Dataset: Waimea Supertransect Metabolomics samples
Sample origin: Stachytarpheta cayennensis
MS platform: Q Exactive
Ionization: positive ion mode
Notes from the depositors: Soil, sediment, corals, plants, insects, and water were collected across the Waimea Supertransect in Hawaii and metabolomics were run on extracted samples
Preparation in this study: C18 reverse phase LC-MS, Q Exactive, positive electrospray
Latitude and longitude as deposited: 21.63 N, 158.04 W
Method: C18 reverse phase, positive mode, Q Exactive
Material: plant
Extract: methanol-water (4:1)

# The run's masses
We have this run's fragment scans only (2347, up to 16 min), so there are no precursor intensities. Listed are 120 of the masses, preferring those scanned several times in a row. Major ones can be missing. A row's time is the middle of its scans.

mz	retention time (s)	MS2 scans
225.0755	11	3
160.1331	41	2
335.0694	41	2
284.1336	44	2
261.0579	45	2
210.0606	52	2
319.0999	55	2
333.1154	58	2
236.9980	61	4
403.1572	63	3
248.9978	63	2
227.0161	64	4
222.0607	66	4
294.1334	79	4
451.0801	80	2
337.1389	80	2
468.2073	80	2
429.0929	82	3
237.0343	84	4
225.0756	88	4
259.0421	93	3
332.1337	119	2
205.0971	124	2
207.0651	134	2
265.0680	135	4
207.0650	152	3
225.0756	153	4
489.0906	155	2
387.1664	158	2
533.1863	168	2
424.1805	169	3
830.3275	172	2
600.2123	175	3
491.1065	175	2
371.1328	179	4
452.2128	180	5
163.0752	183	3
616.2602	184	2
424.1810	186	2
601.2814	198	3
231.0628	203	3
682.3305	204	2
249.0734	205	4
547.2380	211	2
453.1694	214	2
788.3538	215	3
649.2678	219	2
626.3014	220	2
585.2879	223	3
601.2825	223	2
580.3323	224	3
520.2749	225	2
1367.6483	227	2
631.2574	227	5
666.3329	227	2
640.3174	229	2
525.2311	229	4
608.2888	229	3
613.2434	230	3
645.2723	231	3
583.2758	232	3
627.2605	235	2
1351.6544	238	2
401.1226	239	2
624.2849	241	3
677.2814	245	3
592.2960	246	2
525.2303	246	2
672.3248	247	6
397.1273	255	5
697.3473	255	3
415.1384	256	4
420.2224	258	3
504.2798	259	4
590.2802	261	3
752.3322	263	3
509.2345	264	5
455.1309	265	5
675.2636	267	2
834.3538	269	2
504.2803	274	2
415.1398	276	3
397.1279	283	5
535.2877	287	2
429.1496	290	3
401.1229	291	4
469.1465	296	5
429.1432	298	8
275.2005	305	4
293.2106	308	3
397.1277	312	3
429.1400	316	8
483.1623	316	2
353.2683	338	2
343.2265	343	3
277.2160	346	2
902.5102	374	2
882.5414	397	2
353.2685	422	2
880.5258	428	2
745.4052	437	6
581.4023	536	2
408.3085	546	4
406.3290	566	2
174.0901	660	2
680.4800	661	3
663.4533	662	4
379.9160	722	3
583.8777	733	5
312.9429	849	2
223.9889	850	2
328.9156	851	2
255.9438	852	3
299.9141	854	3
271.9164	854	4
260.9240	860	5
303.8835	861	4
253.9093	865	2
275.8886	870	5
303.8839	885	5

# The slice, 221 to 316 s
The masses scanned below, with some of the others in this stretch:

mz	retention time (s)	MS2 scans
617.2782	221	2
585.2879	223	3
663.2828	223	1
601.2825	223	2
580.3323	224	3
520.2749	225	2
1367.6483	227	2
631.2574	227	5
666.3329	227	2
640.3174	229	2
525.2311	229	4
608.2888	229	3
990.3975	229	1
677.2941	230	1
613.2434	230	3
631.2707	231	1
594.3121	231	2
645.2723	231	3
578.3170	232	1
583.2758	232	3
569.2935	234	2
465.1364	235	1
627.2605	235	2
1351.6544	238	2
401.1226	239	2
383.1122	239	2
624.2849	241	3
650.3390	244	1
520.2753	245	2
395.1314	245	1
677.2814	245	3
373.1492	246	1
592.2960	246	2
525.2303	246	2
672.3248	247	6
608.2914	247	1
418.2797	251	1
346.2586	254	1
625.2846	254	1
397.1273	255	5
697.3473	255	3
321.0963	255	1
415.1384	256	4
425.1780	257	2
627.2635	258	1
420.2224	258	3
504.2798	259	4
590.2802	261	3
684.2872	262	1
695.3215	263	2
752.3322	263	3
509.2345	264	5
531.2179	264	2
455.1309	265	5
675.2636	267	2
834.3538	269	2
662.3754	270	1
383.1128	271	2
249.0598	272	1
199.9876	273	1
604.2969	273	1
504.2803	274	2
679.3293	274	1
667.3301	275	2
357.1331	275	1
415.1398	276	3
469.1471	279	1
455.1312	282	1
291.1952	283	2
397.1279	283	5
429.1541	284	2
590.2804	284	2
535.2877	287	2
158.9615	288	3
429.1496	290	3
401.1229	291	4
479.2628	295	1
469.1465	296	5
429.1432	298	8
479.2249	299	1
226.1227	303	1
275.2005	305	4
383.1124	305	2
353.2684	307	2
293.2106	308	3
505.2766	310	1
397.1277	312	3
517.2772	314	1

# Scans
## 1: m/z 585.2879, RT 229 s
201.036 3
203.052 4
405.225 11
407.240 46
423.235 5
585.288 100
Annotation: C27H46NaO12+; most likely C27H46O12 as [M+Na]+. No structure assigned.
Annotated peaks:
201.036 C6H10NaO6+
203.052 C6H12NaO6+
405.225 C21H34NaO6+
407.240 C21H36NaO6+
423.235 C21H36NaO7+
585.288 precursor

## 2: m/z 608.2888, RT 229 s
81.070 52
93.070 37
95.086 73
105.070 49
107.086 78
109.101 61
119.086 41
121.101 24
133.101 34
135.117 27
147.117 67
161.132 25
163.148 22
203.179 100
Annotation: C27H46NO14+; most likely C27H42O14 as [M+NH4]+. No structure assigned.
Annotated peaks:
81.070 C6H9+
93.070 C7H9+
95.086 C7H11+
105.070 C8H9+
107.086 C8H11+
109.101 C8H13+
119.086 C9H11+
121.101 C9H13+
133.101 C10H13+
135.117 C10H15+
147.117 C11H15+
161.132 C12H17+
163.148 C12H19+
203.179 C15H23+

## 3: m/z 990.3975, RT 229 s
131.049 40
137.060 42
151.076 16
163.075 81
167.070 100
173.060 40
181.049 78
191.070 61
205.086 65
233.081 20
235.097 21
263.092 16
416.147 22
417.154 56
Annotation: C48H64NO21+; most likely C48H60O21 as [M+NH4]+. No structure assigned.
Annotated peaks:
131.049 C9H7O+
137.060 C8H9O2+
151.076 C9H11O2+
163.075 C10H11O2+
167.070 C9H11O3+
173.060 C11H9O2+
181.049 C9H9O4+
191.070 C11H11O3+
205.086 C12H13O3+
233.081 C13H13O4+
235.097 C13H15O4+
263.092 C14H15O5+
416.147 C22H24O8+•
417.154 C22H25O8+

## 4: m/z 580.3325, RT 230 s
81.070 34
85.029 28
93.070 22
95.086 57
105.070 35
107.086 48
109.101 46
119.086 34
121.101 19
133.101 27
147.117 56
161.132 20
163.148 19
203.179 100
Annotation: Appears at about the same time as scan 1, and the two masses fit one molecule, C27H46O12, as [M+Na]+ there and [M+NH4]+ here. So this ion is probably C27H50NO12+.
Annotated peaks:
81.070 C6H9+
85.029 C4H5O2+
93.070 C7H9+
95.086 C7H11+
105.070 C8H9+
107.086 C8H11+
109.101 C8H13+
119.086 C9H11+
121.101 C9H13+
133.101 C10H13+
147.117 C11H15+
161.132 C12H17+
163.148 C12H19+
203.179 C15H23+

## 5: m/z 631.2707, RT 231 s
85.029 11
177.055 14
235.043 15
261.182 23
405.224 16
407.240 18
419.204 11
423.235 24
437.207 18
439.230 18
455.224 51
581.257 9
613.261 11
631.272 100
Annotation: Level 4: C28H33F3N10O4 | [M+H]+.
Annotated peaks:
85.029 C4H5O2+
177.055 C10H9O3+
581.257 C24H32F3N10O4+ loss of C4H2
613.261 C28H32F3N10O3+ loss of H2O
631.272 precursor

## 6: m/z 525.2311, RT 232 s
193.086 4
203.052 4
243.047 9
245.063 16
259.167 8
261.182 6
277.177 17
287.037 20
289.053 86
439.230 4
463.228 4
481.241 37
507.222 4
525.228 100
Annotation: C24H38NaO11+; most likely C24H38O11 as [M+Na]+. No structure assigned.
Annotated peaks:
193.086 C11H13O3+
203.052 C6H12NaO6+
243.047 C8H12NaO7+
245.063 C8H14NaO7+
259.167 C15H24NaO2+
261.182 C15H26NaO2+
277.177 C15H26NaO3+
287.037 C9H12NaO9+
289.053 C9H14NaO9+
439.230 C21H36NaO8+ loss of C3H2O3
481.241 C23H38NaO9+ loss of CO2
525.228 precursor

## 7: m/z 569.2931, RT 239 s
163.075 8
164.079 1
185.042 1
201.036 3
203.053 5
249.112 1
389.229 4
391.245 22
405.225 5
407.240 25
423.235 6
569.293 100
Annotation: C27H46NaO11+; most likely C27H46O11 as [M+Na]+. No structure assigned.
Annotated peaks:
163.075 C10H11O2+
185.042 C6H10NaO5+
201.036 C6H10NaO6+
203.053 C6H12NaO6+
249.112 C14H17O4+
391.245 C21H36NaO5+
405.225 C21H34NaO6+
407.240 C21H36NaO6+
423.235 C21H36NaO7+
569.293 precursor

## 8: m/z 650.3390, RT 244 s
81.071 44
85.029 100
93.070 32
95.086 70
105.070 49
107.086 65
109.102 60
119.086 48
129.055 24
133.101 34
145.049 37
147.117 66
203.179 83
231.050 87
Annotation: C30H52NO14+; most likely C30H48O14 as [M+NH4]+. No structure assigned.
Annotated peaks:
81.071 C6H9+
85.029 C4H5O2+
93.070 C7H9+
95.086 C7H11+
105.070 C8H9+
107.086 C8H11+
109.102 C8H13+
119.086 C9H11+
129.055 C6H9O3+
133.101 C10H13+
145.049 C6H9O4+
147.117 C11H15+
203.179 C15H23+
231.050 C9H11O7+

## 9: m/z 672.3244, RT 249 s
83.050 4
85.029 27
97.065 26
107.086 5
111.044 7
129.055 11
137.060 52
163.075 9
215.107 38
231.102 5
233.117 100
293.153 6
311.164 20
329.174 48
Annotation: Low-mass fragments fit 129.055 C6H9O3+, 111.044 C6H7O2+, 97.065 C6H9O+, 85.029 C4H5O2+.

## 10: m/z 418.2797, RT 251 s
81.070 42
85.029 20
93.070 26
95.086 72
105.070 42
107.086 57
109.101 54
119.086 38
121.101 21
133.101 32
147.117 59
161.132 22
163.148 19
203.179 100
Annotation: C21H40NO7+; most likely C21H36O7 as [M+NH4]+. No structure assigned.
Annotated peaks:
81.070 C6H9+
85.029 C4H5O2+
93.070 C7H9+
95.086 C7H11+
105.070 C8H9+
107.086 C8H11+
109.101 C8H13+
119.086 C9H11+
121.101 C9H13+
133.101 C10H13+
147.117 C11H15+
161.132 C12H17+
163.148 C12H19+
203.179 C15H23+

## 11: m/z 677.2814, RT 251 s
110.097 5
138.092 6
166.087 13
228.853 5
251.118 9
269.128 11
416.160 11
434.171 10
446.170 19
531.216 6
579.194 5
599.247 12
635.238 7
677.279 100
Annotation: Ion formula probably C35H41N4O10+.
Annotated peaks:
110.097 C7H12N+
138.092 C8H12NO+
166.087 C9H12NO2+
251.118 C16H15N2O+
416.160 C24H22N3O4+
434.171 C24H24N3O5+
446.170 C22H26N2O8+•
531.216 C33H29N3O4+•
599.247 C30H37N3O10+•
677.279 precursor

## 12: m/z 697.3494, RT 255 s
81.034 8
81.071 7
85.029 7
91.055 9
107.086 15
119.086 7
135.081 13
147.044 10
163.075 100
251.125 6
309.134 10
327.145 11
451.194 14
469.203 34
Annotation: Low-mass fragments fit 135.081 C9H11O+, 119.086 C9H11+, 107.086 C8H11+, 81.034 C5H5O+.

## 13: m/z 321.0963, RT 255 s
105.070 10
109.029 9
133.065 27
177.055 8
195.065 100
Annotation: Ion formula C16H17O7+; adduct and structure open.
Annotated peaks:
105.070 C8H9+
109.029 C6H5O2+
133.065 C9H9O+
177.055 C10H9O3+
195.065 C10H11O4+

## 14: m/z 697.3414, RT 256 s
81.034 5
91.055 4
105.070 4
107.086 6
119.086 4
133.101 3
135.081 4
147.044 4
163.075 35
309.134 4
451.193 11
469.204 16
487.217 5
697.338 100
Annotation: Ion formula probably C33H54NaO14+. Another ion of the same compound would help confirm this.
Annotated peaks:
81.034 C5H5O+
91.055 C7H7+
105.070 C8H9+
107.086 C8H11+
119.086 C9H11+
133.101 C10H13+
135.081 C9H11O+
147.044 C9H7O2+
163.075 C10H11O2+
309.134 C16H21O6+
451.193 C21H32NaO9+
469.204 C21H34NaO10+
697.338 precursor

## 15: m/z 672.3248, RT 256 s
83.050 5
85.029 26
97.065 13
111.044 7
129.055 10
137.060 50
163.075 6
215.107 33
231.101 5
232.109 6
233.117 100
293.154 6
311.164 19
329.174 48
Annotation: Ion formula probably C32H50NO14+. Another ion of the same compound would help confirm this.
Annotated peaks:
83.050 C5H7O+
85.029 C4H5O2+
97.065 C6H9O+
111.044 C6H7O2+
129.055 C6H9O3+
137.060 C8H9O2+
163.075 C10H11O2+
215.107 C14H15O2+
231.101 C14H15O3+
233.117 C14H17O3+
293.154 C20H21O2+
311.164 C20H23O3+
329.174 C20H25O4+

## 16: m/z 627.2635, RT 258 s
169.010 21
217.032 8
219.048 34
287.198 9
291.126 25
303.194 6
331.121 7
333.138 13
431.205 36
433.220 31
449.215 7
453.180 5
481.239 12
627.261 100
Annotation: Ion formula probably C28H44NaO14+. A better scan would help confirm this.
Annotated peaks:
169.010 C5H6NaO5+
217.032 C6H10NaO7+
219.048 C6H12NaO7+
287.198 C17H28NaO2+
303.194 C17H28NaO3+
431.205 C22H32NaO7+
433.220 C22H34NaO7+
449.215 C22H34NaO8+
627.261 precursor

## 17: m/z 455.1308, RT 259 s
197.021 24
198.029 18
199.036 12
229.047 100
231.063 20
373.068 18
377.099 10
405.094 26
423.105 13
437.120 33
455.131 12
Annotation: Ion formula probably C22H24NaO9+.
Annotated peaks:
197.021 C10H6NaO3+
198.029 C10H7NaO3+•
199.036 C10H8NaO3+
229.047 C11H10NaO4+
231.063 C11H12NaO4+
377.099 C20H18NaO6+ loss of C2H6O3
423.105 C21H20NaO8+ loss of CH4O
437.120 C22H22NaO8+ loss of H2O
455.131 precursor

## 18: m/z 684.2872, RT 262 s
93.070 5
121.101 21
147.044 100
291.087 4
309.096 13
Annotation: C32H46NO15+; most likely C32H42O15 as [M+NH4]+. No structure assigned. Likely class: Prenol lipids.
Annotated peaks:
93.070 C7H9+
121.101 C9H13+
147.044 C9H7O2+
291.087 C15H15O6+
309.096 C15H17O7+

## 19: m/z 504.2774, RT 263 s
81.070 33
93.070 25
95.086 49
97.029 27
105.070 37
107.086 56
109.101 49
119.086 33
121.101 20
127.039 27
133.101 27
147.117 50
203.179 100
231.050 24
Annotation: Tentative formulas, best first: C28H42NO5S+, score 0.59; C22H43NNaO10+, score 0.10. Assuming C28H42NO5S+: peaks explained: 203.179 C15H23+, 147.117 C11H15+, 133.101 C10H13+, 127.039 C6H7O3+, 121.101 C9H13+, 119.086 C9H11+, 109.101 C8H13+, 107.086 C8H11+, 105.070 C8H9+, 97.029 C5H5O2+, 95.086 C7H11+, 93.070 C7H9+, 81.070 C6H9+.

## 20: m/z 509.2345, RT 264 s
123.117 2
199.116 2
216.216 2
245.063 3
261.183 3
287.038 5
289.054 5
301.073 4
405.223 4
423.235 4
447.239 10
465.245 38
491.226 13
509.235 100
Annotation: Ion formula probably C24H38NaO10+.
Annotated peaks:
123.117 C9H15+
245.063 C8H14NaO7+
261.183 C15H26NaO2+
287.038 C9H12NaO9+
423.235 C21H36NaO7+ loss of C3H2O3
465.245 C23H38NaO8+ loss of CO2
491.226 C24H36NaO9+ loss of H2O
509.235 precursor

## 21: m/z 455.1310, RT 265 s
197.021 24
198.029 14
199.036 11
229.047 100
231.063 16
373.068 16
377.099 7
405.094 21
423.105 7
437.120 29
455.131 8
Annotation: Ion formula probably C22H24NaO9+.
Annotated peaks:
197.021 C10H6NaO3+
198.029 C10H7NaO3+•
199.036 C10H8NaO3+
229.047 C11H10NaO4+
231.063 C11H12NaO4+
377.099 C20H18NaO6+ loss of C2H6O3
423.105 C21H20NaO8+ loss of CH4O
437.120 C22H22NaO8+ loss of H2O
455.131 precursor

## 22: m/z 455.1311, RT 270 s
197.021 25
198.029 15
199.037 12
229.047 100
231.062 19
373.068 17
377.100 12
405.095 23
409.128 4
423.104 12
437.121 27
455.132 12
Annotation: Ion formula probably C22H24NaO9+.
Annotated peaks:
197.021 C10H6NaO3+
198.029 C10H7NaO3+•
199.037 C10H8NaO3+
229.047 C11H10NaO4+
231.062 C11H12NaO4+
377.100 C20H18NaO6+ loss of C2H6O3
423.104 C21H20NaO8+ loss of CH4O
437.121 C22H22NaO8+ loss of H2O
455.132 precursor

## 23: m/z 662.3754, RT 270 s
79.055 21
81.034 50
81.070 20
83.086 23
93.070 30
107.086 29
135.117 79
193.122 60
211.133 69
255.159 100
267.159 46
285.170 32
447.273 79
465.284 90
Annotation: C32H56NO13+; most likely C32H52O13 as [M+NH4]+. No structure assigned.
Annotated peaks:
79.055 C6H7+
81.034 C5H5O+
81.070 C6H9+
83.086 C6H11+
93.070 C7H9+
107.086 C8H11+
135.117 C10H15+
193.122 C12H17O2+
211.133 C12H19O3+
255.159 C14H23O4+
267.159 C15H23O4+
285.170 C15H25O5+
465.284 C26H41O7+

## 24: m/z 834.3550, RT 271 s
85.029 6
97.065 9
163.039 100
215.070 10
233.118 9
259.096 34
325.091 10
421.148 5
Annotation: Ion formula probably C41H56NO17+.
Annotated peaks:
85.029 C4H5O2+
97.065 C6H9O+
163.039 C9H7O3+
215.070 C13H11O3+
233.118 C14H17O3+
259.096 C15H15O4+
325.091 C15H17O8+

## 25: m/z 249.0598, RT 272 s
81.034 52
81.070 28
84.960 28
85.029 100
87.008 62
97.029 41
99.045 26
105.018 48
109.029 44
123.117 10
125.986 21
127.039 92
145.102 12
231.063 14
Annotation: Ion formula C9H13O8+; adduct and structure open.
Structure candidates, most likely first:
O=C(O)CC(=O)OCC1OC(O)C(O)C(O)C1O as [M+H-H2O]+: 21%
O=C1CC(=O)OC2C(O)C(O)OC(CO1)C2O as [M+H]+: 3%
something else: 76%
Annotated peaks:
81.034 C5H5O+
81.070 C6H9+
85.029 C4H5O2+
87.008 C3H3O3+
97.029 C5H5O2+
99.045 C5H7O2+
105.018 C3H5O4+
109.029 C6H5O2+
127.039 C6H7O3+

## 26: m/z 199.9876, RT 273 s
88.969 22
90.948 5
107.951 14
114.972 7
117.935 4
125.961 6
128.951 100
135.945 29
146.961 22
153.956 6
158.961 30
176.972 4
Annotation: Likely inorganic or metal-containing ion.

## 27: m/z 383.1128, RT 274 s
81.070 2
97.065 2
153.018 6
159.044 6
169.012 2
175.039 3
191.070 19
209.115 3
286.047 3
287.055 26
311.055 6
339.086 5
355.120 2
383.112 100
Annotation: Ion formula probably C21H19O7+.
Annotated peaks:
81.070 C6H9+
97.065 C6H9O+
153.018 C7H5O4+
159.044 C10H7O2+
175.039 C10H7O3+
191.070 C11H11O3+
286.047 C15H10O6+•
287.055 C15H11O6+ loss of C6H8O
311.055 C17H11O6+ loss of C4H8O
339.086 C19H15O6+ loss of C2H4O
383.112 precursor

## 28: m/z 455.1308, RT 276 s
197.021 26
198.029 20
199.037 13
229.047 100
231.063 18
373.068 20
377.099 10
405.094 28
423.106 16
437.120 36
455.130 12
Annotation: Ion formula probably C22H24NaO9+.
Annotated peaks:
197.021 C10H6NaO3+
198.029 C10H7NaO3+•
199.037 C10H8NaO3+
229.047 C11H10NaO4+
231.063 C11H12NaO4+
377.099 C20H18NaO6+ loss of C2H6O3
423.106 C21H20NaO8+ loss of CH4O
437.120 C22H22NaO8+ loss of H2O
455.130 precursor

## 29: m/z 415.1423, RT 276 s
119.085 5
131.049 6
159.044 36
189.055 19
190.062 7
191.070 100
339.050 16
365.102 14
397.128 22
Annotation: Low-mass fragments fit 131.049 C9H7O+, 119.085 C9H11+. Tentative formulas, best first: C21H24N2O5P+, score 0.12.

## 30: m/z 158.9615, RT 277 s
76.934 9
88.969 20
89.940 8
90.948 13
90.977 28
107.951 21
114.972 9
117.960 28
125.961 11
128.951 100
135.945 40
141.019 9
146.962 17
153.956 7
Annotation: Likely salt cluster ion.

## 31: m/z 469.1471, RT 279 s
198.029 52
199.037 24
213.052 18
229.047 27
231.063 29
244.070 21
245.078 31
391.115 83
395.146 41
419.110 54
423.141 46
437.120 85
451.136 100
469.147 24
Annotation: Precursor loses CH4O to 437.120, CH2O2 to 423.141. Tentative formulas, best first: C18H30O12P+, score 0.69; C23H26NaO9+, score 0.22. The first would be C18H29O12P as [M+H]+. Assuming C18H30O12P+: fragments: 451.136 C18H28O11P+, 437.120 C17H26O11P+, 423.141 C17H28O10P+, 419.110 C17H24O10P+, 395.146 C16H28O9P+, 391.115 C16H24O9P+, 245.078 C7H18O7P+, 231.063 C6H16O7P+, 229.047 C6H14O7P+, 213.052 C6H14O6P+, 199.037 C5H12O6P+.

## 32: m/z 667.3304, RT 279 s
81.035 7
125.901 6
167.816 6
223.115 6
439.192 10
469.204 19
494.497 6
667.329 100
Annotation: Appears at about the same time as scan 23, and together they fit one molecule, C32H52O13, as [M+NH4]+ there and [M+Na]+ here. The ion is then C32H52NaO13+.

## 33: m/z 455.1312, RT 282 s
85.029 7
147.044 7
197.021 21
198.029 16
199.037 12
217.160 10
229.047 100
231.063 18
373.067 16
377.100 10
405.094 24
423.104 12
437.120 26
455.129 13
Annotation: Ion formula probably C22H24NaO9+.
Annotated peaks:
85.029 C4H5O2+
147.044 C9H7O2+
197.021 C10H6NaO3+
198.029 C10H7NaO3+•
199.037 C10H8NaO3+
217.160 C15H21O+
229.047 C11H10NaO4+
231.063 C11H12NaO4+
377.100 C20H18NaO6+ loss of C2H6O3
455.129 precursor

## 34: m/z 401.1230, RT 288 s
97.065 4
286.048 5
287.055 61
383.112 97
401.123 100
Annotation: C21H21O8+; most likely C21H20O8 as [M+H]+. No structure assigned.
Annotated peaks:
97.065 C6H9O+
287.055 C15H11O6+
383.112 C21H19O7+ loss of H2O
401.123 precursor

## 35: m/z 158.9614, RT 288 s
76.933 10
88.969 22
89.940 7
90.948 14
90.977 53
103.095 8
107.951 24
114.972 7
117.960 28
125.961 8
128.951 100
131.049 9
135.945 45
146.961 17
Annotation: Likely salt cluster ion.

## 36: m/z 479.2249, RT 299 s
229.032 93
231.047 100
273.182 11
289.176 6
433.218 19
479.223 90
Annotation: C23H36NaO9+; most likely C23H36O9 as [M+Na]+. No structure assigned.
Annotated peaks:
229.032 C7H10NaO7+
231.047 C7H12NaO7+
479.223 precursor

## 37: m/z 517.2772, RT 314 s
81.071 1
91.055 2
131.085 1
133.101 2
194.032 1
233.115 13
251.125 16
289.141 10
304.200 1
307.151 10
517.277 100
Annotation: C27H42NaO8+; most likely C27H42O8 as [M+Na]+. No structure assigned.
Annotated peaks:
81.071 C6H9+
91.055 C7H7+
131.085 C10H11+
133.101 C10H13+
233.115 C12H18NaO3+
251.125 C12H20NaO4+
289.141 C15H22NaO4+
307.151 C15H24NaO5+
517.277 precursor

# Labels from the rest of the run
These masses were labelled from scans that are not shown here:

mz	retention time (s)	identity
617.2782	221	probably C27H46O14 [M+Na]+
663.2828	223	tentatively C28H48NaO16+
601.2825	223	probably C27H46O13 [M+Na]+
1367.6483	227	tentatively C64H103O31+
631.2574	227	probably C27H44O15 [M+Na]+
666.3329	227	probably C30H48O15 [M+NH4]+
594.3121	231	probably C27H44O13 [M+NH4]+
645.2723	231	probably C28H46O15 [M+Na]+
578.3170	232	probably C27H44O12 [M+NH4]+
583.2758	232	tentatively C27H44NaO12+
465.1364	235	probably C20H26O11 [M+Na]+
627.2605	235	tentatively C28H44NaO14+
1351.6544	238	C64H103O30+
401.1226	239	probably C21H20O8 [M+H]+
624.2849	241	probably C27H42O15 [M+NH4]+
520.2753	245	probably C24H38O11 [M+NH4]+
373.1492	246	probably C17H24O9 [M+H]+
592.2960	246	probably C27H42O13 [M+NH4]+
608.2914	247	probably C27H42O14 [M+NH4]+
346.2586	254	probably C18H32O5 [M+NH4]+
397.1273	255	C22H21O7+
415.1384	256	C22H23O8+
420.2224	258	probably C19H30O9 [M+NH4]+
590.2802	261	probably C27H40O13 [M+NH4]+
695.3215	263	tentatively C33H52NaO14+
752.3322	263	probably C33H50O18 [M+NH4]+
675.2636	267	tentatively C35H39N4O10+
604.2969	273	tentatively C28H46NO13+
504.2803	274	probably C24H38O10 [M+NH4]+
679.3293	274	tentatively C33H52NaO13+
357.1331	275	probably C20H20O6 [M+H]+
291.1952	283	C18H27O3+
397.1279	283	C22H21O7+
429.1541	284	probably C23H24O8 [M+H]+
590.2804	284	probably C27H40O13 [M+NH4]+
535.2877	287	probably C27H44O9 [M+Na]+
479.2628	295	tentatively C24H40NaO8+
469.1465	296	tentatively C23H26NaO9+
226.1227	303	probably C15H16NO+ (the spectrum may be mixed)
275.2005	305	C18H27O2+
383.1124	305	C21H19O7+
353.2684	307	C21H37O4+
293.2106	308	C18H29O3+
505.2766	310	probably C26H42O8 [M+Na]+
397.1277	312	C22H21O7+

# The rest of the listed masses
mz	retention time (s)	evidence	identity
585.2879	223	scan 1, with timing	probably [M+Na]+ of the molecule that gives 580.3323 (C27H46O12)
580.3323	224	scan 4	probably C27H46O12 [M+NH4]+
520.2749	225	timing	probably [M+NH4]+ of the molecule that gives 525.2311 (C24H38O11)
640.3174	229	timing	probably [M+NH4]+ of the molecule that gives 645.2723 (C28H46O15)
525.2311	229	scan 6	probably C24H38O11 [M+Na]+
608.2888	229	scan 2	probably C27H42O14 [M+NH4]+
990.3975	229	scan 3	probably C48H60O21 [M+NH4]+
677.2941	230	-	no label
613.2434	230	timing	probably [M+Na]+ of the molecule that gives 608.2888 (C27H42O14)
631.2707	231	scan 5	probably C28H33F3N10O4 [M+H]+
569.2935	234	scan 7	probably C27H46O11 [M+Na]+
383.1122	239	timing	probably [M+H-H2O]+ of the molecule that gives 401.1226 (C21H20O8)
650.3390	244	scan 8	probably C30H48O14 [M+NH4]+
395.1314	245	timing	probably [M+Na]+ of the molecule that gives 373.1492 (C17H24O9)
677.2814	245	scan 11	tentatively C35H41N4O10+
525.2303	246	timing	probably [M+Na]+ of the molecule that gives 520.2753 (C24H38O11)
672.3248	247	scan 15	tentatively C32H50NO14+
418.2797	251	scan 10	probably C21H36O7 [M+NH4]+
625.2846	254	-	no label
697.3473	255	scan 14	tentatively C33H54NaO14+
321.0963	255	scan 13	C16H17O7+
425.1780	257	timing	probably [M+Na]+ of the molecule that gives 420.2224 (C19H30O9)
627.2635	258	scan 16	tentatively C28H44NaO14+
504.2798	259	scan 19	no label
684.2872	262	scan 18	probably C32H42O15 [M+NH4]+
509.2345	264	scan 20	tentatively C24H38NaO10+
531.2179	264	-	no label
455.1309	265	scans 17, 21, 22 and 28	tentatively C22H24NaO9+
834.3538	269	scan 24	tentatively C41H56NO17+
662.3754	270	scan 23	probably C32H52O13 [M+NH4]+
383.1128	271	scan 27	tentatively C21H19O7+
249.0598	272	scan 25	C9H13O8+
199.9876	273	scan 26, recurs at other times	probably an inorganic or metal-containing ion (perhaps background, or a peak's tail)
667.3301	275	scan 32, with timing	probably [M+Na]+ of the molecule that gives 662.3754 (C32H52O13)
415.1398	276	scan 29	no label
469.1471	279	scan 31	no label
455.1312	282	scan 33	tentatively C22H24NaO9+
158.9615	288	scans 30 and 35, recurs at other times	probably a salt cluster ion (perhaps background, or a peak's tail)
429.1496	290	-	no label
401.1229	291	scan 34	probably C21H20O8 [M+H]+
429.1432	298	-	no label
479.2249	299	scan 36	probably C23H36O9 [M+Na]+
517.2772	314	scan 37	probably C27H42O8 [M+Na]+

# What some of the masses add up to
- At 224 s, 2 masses probably come from one molecule, C27H46O12: 580.3323 [M+NH4]+ and 585.2879 [M+Na]+.
- At 229 s, 2 masses probably come from one molecule, C24H38O11: 525.2311 [M+Na]+ and 520.2749 [M+NH4]+.
- At 229 s, 2 masses probably come from one molecule, C27H42O14: 608.2888 [M+NH4]+ and 613.2434 [M+Na]+.
- At 231 s, 2 masses probably come from one molecule, C28H46O15: 645.2723 [M+Na]+ and 640.3174 [M+NH4]+.
- At 239 s, 2 masses probably come from one molecule, C21H20O8: 401.1226 [M+H]+ and 383.1122 [M+H-H2O]+.
- At 245 s, 2 masses probably come from one molecule, C24H38O11: 520.2753 [M+NH4]+ and 525.2303 [M+Na]+.
- At 246 s, 2 masses probably come from one molecule, C17H24O9: 373.1492 [M+H]+ and 395.1314 [M+Na]+.
- At 258 s, 2 masses probably come from one molecule, C19H30O9: 420.2224 [M+NH4]+ and 425.1780 [M+Na]+.
- At 270 s, 2 masses probably come from one molecule, C32H52O13: 662.3754 [M+NH4]+ and 667.3301 [M+Na]+.